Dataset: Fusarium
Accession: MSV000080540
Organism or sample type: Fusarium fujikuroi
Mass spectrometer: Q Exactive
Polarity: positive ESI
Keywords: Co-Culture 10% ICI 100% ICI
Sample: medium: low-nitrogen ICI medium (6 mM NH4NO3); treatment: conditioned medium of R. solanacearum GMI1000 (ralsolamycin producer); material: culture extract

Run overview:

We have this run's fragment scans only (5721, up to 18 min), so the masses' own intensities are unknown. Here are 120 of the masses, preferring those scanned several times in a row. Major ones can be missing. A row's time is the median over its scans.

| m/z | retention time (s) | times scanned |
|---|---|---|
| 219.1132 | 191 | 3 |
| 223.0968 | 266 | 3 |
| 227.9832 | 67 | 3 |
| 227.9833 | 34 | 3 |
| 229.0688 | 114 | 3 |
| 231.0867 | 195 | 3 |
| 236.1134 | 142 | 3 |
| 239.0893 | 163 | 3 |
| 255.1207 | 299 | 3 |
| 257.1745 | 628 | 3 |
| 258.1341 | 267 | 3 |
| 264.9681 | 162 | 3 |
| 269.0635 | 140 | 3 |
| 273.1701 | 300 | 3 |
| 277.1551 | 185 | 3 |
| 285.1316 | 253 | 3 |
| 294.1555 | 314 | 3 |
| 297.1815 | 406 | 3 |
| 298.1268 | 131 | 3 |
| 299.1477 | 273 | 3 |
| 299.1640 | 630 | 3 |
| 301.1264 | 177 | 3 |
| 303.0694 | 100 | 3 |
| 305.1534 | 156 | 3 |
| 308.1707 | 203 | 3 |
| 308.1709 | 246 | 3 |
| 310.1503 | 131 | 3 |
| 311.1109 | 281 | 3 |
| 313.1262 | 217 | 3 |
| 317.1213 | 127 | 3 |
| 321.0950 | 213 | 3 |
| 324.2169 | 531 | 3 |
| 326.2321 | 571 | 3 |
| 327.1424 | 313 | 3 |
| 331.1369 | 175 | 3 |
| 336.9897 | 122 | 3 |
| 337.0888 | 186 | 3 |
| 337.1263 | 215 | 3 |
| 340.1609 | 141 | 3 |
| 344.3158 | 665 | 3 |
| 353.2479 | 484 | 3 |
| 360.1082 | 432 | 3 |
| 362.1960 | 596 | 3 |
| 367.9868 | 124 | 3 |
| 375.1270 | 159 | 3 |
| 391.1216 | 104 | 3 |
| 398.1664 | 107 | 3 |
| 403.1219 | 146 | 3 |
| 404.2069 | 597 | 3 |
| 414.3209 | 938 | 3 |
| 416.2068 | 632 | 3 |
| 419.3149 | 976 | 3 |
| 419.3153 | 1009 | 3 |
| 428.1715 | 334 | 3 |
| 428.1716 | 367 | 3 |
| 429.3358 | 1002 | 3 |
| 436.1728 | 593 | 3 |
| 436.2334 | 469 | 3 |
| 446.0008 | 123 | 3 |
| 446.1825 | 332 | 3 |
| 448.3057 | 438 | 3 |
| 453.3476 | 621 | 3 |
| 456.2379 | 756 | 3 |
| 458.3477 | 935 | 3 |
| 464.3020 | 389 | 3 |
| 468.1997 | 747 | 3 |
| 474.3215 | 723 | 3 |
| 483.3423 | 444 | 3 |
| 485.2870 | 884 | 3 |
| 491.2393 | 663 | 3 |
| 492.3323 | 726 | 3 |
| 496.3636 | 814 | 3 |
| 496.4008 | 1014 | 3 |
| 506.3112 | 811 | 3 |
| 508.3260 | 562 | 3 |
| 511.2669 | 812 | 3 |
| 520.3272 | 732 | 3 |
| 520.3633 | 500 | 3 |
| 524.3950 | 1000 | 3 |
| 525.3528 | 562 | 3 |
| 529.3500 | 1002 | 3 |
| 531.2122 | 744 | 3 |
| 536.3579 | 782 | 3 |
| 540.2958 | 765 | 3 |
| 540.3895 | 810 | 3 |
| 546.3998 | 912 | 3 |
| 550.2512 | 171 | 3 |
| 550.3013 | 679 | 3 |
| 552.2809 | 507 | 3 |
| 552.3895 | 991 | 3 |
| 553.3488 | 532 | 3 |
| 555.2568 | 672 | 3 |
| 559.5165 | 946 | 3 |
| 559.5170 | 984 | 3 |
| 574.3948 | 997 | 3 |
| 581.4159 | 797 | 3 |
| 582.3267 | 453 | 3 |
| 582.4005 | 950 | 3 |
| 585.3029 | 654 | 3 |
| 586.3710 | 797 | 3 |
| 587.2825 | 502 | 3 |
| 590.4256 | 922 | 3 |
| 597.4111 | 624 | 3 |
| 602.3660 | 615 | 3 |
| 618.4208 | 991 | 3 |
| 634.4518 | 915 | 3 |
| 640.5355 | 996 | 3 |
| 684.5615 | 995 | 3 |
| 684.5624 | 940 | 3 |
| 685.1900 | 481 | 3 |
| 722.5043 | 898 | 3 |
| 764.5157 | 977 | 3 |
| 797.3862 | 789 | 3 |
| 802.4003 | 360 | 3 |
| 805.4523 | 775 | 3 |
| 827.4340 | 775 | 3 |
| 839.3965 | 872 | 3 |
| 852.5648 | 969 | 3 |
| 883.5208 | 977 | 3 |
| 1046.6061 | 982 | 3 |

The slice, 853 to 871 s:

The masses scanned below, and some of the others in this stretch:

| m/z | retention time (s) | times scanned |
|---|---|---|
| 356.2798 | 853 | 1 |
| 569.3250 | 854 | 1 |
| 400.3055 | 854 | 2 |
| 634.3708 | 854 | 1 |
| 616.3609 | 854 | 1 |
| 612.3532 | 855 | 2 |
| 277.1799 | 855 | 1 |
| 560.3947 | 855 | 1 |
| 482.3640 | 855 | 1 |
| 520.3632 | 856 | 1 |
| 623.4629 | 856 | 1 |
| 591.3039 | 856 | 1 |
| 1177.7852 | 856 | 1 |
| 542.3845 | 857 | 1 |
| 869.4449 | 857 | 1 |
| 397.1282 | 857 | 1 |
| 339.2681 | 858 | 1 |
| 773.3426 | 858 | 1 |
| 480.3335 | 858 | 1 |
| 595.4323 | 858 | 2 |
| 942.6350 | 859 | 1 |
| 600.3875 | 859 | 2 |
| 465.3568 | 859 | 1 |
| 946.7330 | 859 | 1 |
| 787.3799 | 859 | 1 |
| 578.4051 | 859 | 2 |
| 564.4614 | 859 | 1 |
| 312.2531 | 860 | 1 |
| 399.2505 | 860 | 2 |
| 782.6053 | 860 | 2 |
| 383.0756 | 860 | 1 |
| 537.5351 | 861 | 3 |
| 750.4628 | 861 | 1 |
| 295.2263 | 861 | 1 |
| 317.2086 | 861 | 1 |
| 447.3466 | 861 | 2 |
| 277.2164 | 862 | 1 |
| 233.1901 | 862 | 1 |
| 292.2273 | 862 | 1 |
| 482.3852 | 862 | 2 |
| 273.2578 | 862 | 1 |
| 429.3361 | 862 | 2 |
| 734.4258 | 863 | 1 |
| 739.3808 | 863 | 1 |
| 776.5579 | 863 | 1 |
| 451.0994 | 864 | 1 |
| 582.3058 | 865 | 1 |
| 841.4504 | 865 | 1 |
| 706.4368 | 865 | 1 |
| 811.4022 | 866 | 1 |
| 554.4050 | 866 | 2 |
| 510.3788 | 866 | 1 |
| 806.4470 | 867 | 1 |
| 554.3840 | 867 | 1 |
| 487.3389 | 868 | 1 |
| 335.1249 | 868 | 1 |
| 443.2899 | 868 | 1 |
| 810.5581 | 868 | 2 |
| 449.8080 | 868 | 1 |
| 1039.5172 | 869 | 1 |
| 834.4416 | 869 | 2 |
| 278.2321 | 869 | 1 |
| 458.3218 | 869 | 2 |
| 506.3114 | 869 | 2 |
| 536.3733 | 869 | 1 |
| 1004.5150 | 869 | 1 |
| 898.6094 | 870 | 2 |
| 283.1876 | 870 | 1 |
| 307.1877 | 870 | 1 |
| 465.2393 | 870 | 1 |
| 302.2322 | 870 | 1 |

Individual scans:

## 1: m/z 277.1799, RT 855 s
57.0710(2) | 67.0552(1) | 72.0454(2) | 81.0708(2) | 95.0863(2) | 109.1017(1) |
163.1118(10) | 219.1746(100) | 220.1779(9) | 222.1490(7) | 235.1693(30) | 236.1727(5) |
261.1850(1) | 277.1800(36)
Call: Ion formula C17H25O3+; adduct and structure open. Estimated probability 0.90.

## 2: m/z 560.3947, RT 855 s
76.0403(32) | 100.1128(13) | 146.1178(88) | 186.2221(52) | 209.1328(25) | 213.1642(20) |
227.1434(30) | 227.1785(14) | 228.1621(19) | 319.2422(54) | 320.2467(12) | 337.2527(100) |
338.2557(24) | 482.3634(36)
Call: Best ion formula, uncertain: C33H54NO6+. This scan alone may not settle the call. Estimated probability 0.78.

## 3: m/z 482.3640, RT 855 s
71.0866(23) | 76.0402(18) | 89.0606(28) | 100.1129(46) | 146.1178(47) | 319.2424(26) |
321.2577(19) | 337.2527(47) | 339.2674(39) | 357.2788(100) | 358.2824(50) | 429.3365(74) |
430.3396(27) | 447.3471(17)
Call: By mass alone: 100.1129 C6H14N+, 89.0606 C4H9O2+, 76.0402 C2H6NO2+. No confident formula. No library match.

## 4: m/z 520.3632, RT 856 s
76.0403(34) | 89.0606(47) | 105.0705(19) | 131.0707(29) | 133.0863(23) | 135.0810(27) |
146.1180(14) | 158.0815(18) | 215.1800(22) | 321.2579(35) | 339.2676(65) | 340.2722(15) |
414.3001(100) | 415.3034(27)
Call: Best ion formula, uncertain: C30H50NO6+. Estimated probability 0.83.

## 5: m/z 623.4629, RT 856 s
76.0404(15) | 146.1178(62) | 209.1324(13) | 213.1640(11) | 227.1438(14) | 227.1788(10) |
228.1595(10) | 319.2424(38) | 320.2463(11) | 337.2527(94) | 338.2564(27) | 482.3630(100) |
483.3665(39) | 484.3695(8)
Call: Best ion formula, uncertain: C35H63N2O7+. Estimated probability 0.84. Class: Steroids and steroid derivatives.

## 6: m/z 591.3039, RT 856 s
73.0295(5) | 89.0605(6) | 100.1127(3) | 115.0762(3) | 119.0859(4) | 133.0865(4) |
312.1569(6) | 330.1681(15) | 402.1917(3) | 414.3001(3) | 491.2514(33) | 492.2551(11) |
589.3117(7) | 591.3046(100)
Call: C32H44N2NaO7+; most likely C32H44N2O7 as [M+Na]+. No structure assigned. Estimated probability 0.87.

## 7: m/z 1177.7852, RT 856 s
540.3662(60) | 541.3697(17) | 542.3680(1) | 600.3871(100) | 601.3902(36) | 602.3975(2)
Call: Ion formula C66H110N2NaO14+; adduct and structure open. This ion alone may not settle the call. Some main peaks are unassigned, so the spectrum may be mixed.

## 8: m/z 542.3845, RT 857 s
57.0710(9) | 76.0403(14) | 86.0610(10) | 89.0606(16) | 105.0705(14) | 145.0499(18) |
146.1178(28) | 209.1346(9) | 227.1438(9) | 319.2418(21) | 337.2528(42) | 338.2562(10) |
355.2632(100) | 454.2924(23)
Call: Best ion formula, uncertain: C33H52NO5+. Estimated probability 0.52.

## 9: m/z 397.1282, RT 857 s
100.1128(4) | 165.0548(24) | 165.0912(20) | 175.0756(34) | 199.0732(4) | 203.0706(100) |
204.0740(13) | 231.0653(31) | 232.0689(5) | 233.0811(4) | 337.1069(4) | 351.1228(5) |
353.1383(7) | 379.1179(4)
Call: Ion formula C22H21O7+; adduct and structure open. Estimated probability 0.99.

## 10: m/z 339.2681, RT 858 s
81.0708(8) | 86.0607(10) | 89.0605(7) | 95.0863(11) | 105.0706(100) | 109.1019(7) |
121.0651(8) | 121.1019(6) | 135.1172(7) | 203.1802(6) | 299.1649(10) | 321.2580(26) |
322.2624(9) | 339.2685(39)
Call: Best ion formula, uncertain: C24H35O+. Estimated probability 0.88.

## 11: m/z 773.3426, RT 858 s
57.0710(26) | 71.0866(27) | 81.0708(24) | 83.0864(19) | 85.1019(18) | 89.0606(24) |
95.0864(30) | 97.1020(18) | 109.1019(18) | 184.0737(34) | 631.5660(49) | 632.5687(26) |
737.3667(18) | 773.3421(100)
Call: Neutral losses: HCl to 737.3667. By mass alone: 109.1019 C8H13+, 95.0864 C7H11+, 89.0606 C4H9O2+, 83.0864 C6H11+, 81.0708 C6H9+. No confident formula. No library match.

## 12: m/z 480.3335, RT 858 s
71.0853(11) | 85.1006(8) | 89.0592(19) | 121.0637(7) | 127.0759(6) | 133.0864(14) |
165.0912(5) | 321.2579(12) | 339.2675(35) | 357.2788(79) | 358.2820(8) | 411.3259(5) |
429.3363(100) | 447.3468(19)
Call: Best ion formula, uncertain: C27H46NO6+. This scan alone may not settle the call. Estimated probability 0.70.

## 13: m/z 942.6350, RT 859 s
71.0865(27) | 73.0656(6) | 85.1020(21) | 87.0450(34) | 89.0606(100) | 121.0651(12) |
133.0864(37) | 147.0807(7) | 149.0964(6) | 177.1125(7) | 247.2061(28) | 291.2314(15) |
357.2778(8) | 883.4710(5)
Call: [M+NH4]+ of C47H88O17; a weak lead is CCCCCCCCCc1ccc(OCCOCCOCCOCCOCCOCCOCCOCCOCCOCCOCCOCCOCCOCCOCCOCCO)cc1 or something close to it. Estimated probability 0.52.
Structure candidates for C47H88O17 [M+NH4]+, most likely first:
- CCCCCCCCCc1ccc(OCCOCCOCCOCCOCCOCCOCCOCCOCCOCCOCCOCCOCCOCCOCCOCCO)cc1 (37%)
- CCCCCCC(C)(C)c1ccc(OCCOCCOCCOCCOCCOCCOCCOCCOCCOCCOCCOCCOCCOCCOCCOCCO)cc1 (7%)
- CCCCCC(C)(CC)c1ccc(OCCOCCOCCOCCOCCOCCOCCOCCOCCOCCOCCOCCOCCOCCOCCOCCO)cc1 (6%)
- CCCC(C)(CC(C)C)c1ccc(OCCOCCOCCOCCOCCOCCOCCOCCOCCOCCOCCOCCOCCOCCOCCOCCO)cc1 (6%)
- not listed (44%)

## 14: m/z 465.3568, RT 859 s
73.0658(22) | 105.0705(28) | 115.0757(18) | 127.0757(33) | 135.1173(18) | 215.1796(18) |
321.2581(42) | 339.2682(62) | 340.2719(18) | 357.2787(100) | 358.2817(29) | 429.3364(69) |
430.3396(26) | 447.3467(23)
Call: Neutral losses: H2O to 447.3467, 2 H2O to 429.3364. Ion formula C28H49O5+; adduct and structure open. Estimated probability 1.00. Class: Steroids and steroid derivatives.

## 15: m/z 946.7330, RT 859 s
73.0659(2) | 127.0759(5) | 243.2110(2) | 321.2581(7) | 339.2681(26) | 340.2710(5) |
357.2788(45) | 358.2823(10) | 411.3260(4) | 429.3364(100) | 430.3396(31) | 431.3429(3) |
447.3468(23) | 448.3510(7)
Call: Likely CCC(O)COC(=O)CCC(C)C1CCC2C3CCC4CC(O)CCC4(C)C3CC(O)C12C or a close isomer (C28H48O5, [2M+NH4]+). This ion alone may not settle the call. Estimated probability 0.72.

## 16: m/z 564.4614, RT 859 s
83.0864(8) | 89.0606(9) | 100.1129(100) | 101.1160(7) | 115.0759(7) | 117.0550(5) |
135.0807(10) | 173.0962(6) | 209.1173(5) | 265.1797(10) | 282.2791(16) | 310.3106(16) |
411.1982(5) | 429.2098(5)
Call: By mass alone: 135.0807 C9H11O+, 115.0759 C6H11O2+, 100.1129 C6H14N+, 89.0606 C4H9O2+, 83.0864 C6H11+. Candidate ion formulas, none certain: C34H62NO5+ 0.85. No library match.

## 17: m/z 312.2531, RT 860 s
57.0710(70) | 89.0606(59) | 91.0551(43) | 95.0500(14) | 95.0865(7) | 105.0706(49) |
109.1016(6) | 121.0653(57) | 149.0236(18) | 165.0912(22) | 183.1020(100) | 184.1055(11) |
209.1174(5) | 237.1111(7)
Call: Tentatively NP-40, CC(C)(C)CC(C)(C)c1ccc(OCCOCCO)cc1 (C18H30O3, [M+NH4]+). Estimated probability 0.52.
Structure candidates for C18H30O3 [M+NH4]+, most likely first:
- NP-40, CC(C)(C)CC(C)(C)c1ccc(OCCOCCO)cc1 (52%)
- 2-[2-[2-(2,4,4-trimethylpentan-2-yl)phenoxy]ethoxy]ethanol, CC(C)(C)CC(C)(C)c1ccccc1OCCOCCO (4%)
- not listed (44%)

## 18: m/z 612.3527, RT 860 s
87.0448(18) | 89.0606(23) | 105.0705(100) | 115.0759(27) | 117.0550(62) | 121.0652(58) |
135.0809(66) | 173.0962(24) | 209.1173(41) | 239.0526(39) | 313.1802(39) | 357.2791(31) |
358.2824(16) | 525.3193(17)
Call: By mass alone: 135.0809 C9H11O+, 121.0652 C8H9O+, 117.0550 C5H9O3+, 115.0759 C6H11O2+, 105.0705 C8H9+. No confident formula. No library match.

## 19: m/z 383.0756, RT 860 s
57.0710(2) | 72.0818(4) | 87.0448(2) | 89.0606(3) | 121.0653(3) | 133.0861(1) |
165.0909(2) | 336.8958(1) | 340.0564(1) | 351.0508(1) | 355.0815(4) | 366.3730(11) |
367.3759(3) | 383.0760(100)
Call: Neutral losses: CO to 355.0815, CH4O to 351.0508. Best ion formula, uncertain: C20H15O8+. This scan alone may not settle the call.

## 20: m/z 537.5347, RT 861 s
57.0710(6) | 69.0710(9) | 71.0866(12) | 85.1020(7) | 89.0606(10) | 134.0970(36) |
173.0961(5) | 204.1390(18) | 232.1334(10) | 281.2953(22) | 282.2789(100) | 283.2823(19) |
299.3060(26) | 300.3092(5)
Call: C34H69N2O2+; most likely C34H68N2O2 as [M+H]+. No structure assigned. Estimated probability 0.81.
Structure candidates for C34H68N2O2 [M+H]+, most likely first:
- N-[2-(hexadecanoylamino)ethyl]hexadecanamide, CCCCCCCCCCCCCCCC(=O)NCCNC(=O)CCCCCCCCCCCCCCC (30%)
- 2-hexyl-N-[2-(2-hexyldecanoylamino)ethyl]decanamide, CCCCCCCCC(CCCCCC)C(=O)NCCNC(=O)C(CCCCCC)CCCCCCCC (8%)
- not listed (62%)

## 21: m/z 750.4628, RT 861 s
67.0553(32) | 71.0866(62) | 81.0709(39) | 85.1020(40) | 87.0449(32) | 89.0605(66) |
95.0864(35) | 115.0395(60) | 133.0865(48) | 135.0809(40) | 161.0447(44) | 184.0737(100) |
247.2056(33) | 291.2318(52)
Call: By mass alone: 135.0809 C9H11O+, 133.0865 C6H13O3+, 115.0395 C5H7O3+, 89.0605 C4H9O2+, 85.1020 C6H13+. No confident formula. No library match.

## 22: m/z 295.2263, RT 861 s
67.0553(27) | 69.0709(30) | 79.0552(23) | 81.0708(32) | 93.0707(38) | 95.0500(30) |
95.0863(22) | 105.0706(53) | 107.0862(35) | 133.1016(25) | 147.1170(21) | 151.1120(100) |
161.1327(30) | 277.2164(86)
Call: Neutral losses: H2O to 277.2164. Tentatively the lipid FA 18:3;O (C18H30O3, [M+H]+). Estimated probability 0.57.

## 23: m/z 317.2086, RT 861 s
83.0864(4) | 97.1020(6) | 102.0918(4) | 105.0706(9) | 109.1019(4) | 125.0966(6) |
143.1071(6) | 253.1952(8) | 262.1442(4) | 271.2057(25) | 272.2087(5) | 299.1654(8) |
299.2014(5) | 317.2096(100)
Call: C18H30NaO3+; most likely C18H30O3 as [M+Na]+. No structure assigned. Estimated probability 0.91.

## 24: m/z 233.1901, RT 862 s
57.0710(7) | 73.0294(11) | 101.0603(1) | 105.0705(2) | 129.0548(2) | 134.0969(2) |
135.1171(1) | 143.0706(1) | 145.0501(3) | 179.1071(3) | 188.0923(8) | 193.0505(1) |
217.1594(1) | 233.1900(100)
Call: Best ion formula, uncertain: C16H25O+. The call may need more than this one scan.

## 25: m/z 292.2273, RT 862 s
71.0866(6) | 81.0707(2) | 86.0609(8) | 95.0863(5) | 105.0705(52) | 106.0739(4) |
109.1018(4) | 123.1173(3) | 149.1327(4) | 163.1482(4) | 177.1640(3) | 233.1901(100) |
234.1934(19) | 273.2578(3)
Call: Ion formula C18H30NO2+; adduct and structure open. Estimated probability 0.99.

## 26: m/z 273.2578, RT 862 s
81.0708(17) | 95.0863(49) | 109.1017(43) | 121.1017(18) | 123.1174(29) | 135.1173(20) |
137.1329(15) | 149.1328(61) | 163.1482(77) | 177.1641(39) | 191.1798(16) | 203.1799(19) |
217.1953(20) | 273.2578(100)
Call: Ion formula C20H33+; adduct and structure open. Estimated probability 1.00.

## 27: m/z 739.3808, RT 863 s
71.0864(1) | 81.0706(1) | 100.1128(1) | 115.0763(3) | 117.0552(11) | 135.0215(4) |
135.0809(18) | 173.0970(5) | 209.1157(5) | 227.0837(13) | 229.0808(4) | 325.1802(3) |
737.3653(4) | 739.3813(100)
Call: By mass alone: 135.0809 C9H11O+, 117.0552 C5H9O3+, 115.0763 C6H11O2+, 100.1128 C6H14N+, 71.0864 C5H11+. No confident formula. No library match.

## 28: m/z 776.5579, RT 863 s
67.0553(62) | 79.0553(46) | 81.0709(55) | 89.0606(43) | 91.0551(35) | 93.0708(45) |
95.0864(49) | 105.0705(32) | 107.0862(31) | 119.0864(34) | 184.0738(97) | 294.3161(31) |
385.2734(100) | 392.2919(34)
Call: Ion formula C45H79NO7P+; adduct and structure open. Estimated probability 1.00. Class: Glycerophospholipids.

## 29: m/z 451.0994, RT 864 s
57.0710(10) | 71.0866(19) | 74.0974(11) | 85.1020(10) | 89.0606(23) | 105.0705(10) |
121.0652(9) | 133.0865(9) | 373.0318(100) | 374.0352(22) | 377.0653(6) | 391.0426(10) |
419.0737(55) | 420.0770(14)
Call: C22H20NaO9+; most likely C22H20O9 as [M+Na]+. No structure assigned. Estimated probability 0.96.

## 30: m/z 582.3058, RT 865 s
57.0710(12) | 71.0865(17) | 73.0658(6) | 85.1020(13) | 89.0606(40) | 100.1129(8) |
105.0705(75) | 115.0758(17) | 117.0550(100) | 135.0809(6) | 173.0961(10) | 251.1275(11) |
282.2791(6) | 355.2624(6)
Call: By mass alone: 117.0550 C5H9O3+, 115.0758 C6H11O2+, 105.0705 C8H9+, 89.0606 C4H9O2+, 85.1020 C6H13+. Candidate ion formulas, none certain: C33H44NO8+ 0.52. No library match.

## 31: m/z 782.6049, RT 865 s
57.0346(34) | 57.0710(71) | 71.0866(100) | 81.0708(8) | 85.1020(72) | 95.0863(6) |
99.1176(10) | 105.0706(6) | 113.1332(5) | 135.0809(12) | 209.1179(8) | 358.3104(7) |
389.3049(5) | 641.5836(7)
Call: Best ion formula, uncertain: C45H85NO7P+. Estimated probability 0.78. Class: Glycerophospholipids.

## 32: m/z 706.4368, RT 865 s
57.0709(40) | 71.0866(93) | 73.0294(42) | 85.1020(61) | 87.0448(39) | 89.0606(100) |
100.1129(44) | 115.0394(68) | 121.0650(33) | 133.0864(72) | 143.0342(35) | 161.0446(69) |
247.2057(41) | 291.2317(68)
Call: By mass alone: 133.0864 C6H13O3+, 115.0394 C5H7O3+, 100.1129 C6H14N+, 89.0606 C4H9O2+, 85.1020 C6H13+. No confident formula. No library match.

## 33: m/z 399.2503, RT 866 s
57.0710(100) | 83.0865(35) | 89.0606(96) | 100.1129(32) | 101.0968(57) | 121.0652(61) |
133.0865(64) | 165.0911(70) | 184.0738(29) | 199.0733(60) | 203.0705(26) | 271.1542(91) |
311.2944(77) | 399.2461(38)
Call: Likely Tri(butoxyethyl)phosphate, CCCCOCCOP(=O)(OCCOCCCC)OCCOCCCC or a close isomer (C18H39O7P, [M+H]+). Estimated probability 0.85.
Structure candidates for C18H39O7P [M+H]+, most likely first:
- Tri(butoxyethyl)phosphate, CCCCOCCOP(=O)(OCCOCCCC)OCCOCCCC (48%)
- tris(2-butan-2-yloxyethyl) phosphate, CCC(C)OCCOP(=O)(OCCOC(C)CC)OCCOC(C)CC (3%)
- not listed (49%)

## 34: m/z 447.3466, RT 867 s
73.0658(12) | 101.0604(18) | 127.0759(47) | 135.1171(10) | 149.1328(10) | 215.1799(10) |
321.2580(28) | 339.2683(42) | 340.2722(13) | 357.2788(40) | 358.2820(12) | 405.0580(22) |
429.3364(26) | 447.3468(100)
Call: Neutral losses: H2O to 429.3364. Likely CCC(O)COC(=O)CCC(C)C1CCC2C3CCC4CC(O)CCC4(C)C3CC(O)C12C or a close isomer (C28H48O5, [M+H-H2O]+). Estimated probability 0.78. Class: Steroids and steroid derivatives.
Structure candidates for C28H48O5 [M+H-H2O]+, most likely first:
- CCC(O)COC(=O)CCC(C)C1CCC2C3CCC4CC(O)CCC4(C)C3CC(O)C12C (7%)
- CCC(CO)OC(=O)CCC(C)C1CCC2C3CCC4CC(O)CCC4(C)C3CC(O)C12C (5%)
- CC(O)C(C)OC(=O)CCC(C)C1CCC2C3CCC4CC(O)CCC4(C)C3CC(O)C12C (5%)
- not listed (83%)

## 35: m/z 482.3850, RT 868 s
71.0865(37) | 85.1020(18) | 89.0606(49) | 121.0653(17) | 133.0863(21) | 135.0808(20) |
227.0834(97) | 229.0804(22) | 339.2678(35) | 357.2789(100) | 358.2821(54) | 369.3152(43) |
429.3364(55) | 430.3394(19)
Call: Appears at about the same time as scan 15, and together they fit one molecule, C28H48O5, as [2M+NH4]+ there and [M+NH4]+ here. The ion is then C28H52NO5+.

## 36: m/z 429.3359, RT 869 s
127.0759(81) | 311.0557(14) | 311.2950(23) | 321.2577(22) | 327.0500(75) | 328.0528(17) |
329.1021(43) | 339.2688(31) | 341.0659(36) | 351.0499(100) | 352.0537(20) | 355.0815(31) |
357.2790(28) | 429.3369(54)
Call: Appears at about the same time as scan 15, and the two masses fit one molecule, C28H48O5, as [2M+NH4]+ there and [M+H-2H2O]+ here. So this ion is probably C28H45O3+.

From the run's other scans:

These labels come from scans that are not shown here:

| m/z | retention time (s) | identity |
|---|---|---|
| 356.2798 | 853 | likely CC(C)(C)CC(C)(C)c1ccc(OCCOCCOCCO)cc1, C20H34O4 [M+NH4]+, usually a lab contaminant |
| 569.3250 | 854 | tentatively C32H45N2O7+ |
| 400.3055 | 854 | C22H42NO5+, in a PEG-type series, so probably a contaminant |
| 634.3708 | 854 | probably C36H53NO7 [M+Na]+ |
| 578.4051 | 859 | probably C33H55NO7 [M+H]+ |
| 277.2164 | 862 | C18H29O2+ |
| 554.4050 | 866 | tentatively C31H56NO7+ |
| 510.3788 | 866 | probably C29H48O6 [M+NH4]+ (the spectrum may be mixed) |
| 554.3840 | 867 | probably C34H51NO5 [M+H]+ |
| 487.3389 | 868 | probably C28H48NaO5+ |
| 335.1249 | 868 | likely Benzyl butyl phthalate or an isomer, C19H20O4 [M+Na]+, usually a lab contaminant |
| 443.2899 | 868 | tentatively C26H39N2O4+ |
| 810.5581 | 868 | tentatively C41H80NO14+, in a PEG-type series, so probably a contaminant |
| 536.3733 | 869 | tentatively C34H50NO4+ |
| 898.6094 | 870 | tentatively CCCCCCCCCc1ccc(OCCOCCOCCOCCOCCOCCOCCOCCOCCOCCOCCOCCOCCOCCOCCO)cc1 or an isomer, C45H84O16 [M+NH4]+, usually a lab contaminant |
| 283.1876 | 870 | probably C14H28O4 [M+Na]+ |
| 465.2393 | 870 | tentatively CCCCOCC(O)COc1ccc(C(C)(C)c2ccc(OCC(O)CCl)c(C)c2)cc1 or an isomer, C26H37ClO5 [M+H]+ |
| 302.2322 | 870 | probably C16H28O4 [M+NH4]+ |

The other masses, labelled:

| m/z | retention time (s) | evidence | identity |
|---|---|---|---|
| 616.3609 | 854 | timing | probably [M+K]+ of the molecule that gives 578.4051 (C33H55NO7) |
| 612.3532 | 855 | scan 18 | unlabelled |
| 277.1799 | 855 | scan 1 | C17H25O3+ |
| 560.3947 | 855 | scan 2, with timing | probably [M+H-H2O]+ of the molecule that gives 578.4051 (C33H55NO7) |
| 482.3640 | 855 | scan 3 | unlabelled |
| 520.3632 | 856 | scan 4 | tentatively C30H50NO6+ |
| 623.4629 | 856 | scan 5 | tentatively C35H63N2O7+ |
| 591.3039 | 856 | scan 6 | probably C32H44N2O7 [M+Na]+ |
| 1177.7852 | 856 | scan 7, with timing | probably [2M+Na]+ of the molecule that gives 578.4051 (C33H55NO7) |
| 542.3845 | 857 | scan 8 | tentatively C33H52NO5+ |
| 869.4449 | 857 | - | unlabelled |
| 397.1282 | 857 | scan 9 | C22H21O7+ |
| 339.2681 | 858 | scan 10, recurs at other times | tentatively C24H35O+ (perhaps background, or a peak's tail) |
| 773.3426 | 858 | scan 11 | unlabelled |
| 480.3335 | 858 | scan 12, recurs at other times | tentatively C27H46NO6+ (perhaps background, or a peak's tail) |
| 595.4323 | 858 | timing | probably [M+NH4]+ of the molecule that gives 578.4051 (C33H55NO7) |
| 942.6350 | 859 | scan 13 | tentatively CCCCCCCCCc1ccc(OCCOCCOCCOCCOCCOCCOCCOCCOCCOCCOCCOCCOCCOCCOCCOCCO)cc1 or an isomer, C47H88O17 [M+NH4]+, usually a lab contaminant |
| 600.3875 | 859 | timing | probably [M+Na]+ of the molecule that gives 578.4051 (C33H55NO7) |
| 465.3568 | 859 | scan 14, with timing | probably [M+H]+ of the molecule that gives 946.7330 (C28H48O5) |
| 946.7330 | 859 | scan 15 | likely CCC(O)COC(=O)CCC(C)C1CCC2C3CCC4CC(O)CCC4(C)C3CC(O)C12C or an isomer, C28H48O5 [2M+NH4]+ |
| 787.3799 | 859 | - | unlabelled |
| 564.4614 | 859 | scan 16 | unlabelled |
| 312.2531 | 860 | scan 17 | tentatively NP-40, C18H30O3 [M+NH4]+, usually a lab contaminant |
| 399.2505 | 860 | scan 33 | likely Tri(butoxyethyl)phosphate or an isomer, C18H39O7P [M+H]+, usually a lab contaminant |
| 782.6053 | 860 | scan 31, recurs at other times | tentatively C45H85NO7P+ (perhaps background, or a peak's tail) |
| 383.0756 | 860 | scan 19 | tentatively C20H15O8+ |
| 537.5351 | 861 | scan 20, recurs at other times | probably C34H68N2O2 [M+H]+ (perhaps background, or a peak's tail) |
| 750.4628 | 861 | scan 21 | unlabelled |
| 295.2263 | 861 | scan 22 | tentatively FA 18:3;O, C18H30O3 [M+H]+ |
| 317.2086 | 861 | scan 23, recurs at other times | probably C18H30O3 [M+Na]+ (perhaps background, or a peak's tail) |
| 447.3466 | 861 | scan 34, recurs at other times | likely CCC(O)COC(=O)CCC(C)C1CCC2C3CCC4CC(O)CCC4(C)C3CC(O)C12C or an isomer, C28H48O5 [M+H-H2O]+ (perhaps background, or a peak's tail) |
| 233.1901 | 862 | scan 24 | tentatively C16H25O+ |
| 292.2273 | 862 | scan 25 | C18H30NO2+ |
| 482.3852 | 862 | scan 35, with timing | probably [M+NH4]+ of the molecule that gives 946.7330 (C28H48O5) |
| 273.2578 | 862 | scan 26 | C20H33+ |
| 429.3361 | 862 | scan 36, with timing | probably [M+H-2H2O]+ of the molecule that gives 946.7330 (C28H48O5) |
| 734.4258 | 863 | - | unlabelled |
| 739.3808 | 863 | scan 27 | unlabelled |
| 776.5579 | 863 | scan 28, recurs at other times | C45H79NO7P+ (perhaps background, or a peak's tail) |
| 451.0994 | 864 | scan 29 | probably C22H20O9 [M+Na]+ |
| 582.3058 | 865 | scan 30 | unlabelled |
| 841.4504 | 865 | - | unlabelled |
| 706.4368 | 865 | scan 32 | unlabelled |
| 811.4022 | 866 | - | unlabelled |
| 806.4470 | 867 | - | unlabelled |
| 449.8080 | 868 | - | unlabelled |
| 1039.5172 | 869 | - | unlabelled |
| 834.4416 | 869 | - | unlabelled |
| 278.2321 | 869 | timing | probably [M+NH4]+ of the molecule that gives 283.1876 (C14H28O4) |
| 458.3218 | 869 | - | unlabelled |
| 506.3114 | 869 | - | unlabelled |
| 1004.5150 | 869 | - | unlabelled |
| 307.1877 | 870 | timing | probably [M+Na]+ of the molecule that gives 302.2322 (C16H28O4) |

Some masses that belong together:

- At 859 s, 4 masses probably come from one molecule, likely CCC(O)COC(=O)CCC(C)C1CCC2C3CCC4CC(O)CCC4(C)C3CC(O)C12C or an isomer (C28H48O5): 946.7330 [2M+NH4]+, 465.3568 [M+H]+, 482.3852 [M+NH4]+ and 429.3361 [M+H-2H2O]+.
- At 859 s, 6 masses probably come from one molecule, C33H55NO7: 578.4051 [M+H]+, 600.3875 [M+Na]+, 595.4323 [M+NH4]+, 616.3609 [M+K]+, 560.3947 [M+H-H2O]+ and 1177.7852 [2M+Na]+.
- At 870 s, 2 masses probably come from one molecule, C14H28O4: 283.1876 [M+Na]+ and 278.2321 [M+NH4]+.
- At 870 s, 2 masses probably come from one molecule, C16H28O4: 302.2322 [M+NH4]+ and 307.1877 [M+Na]+.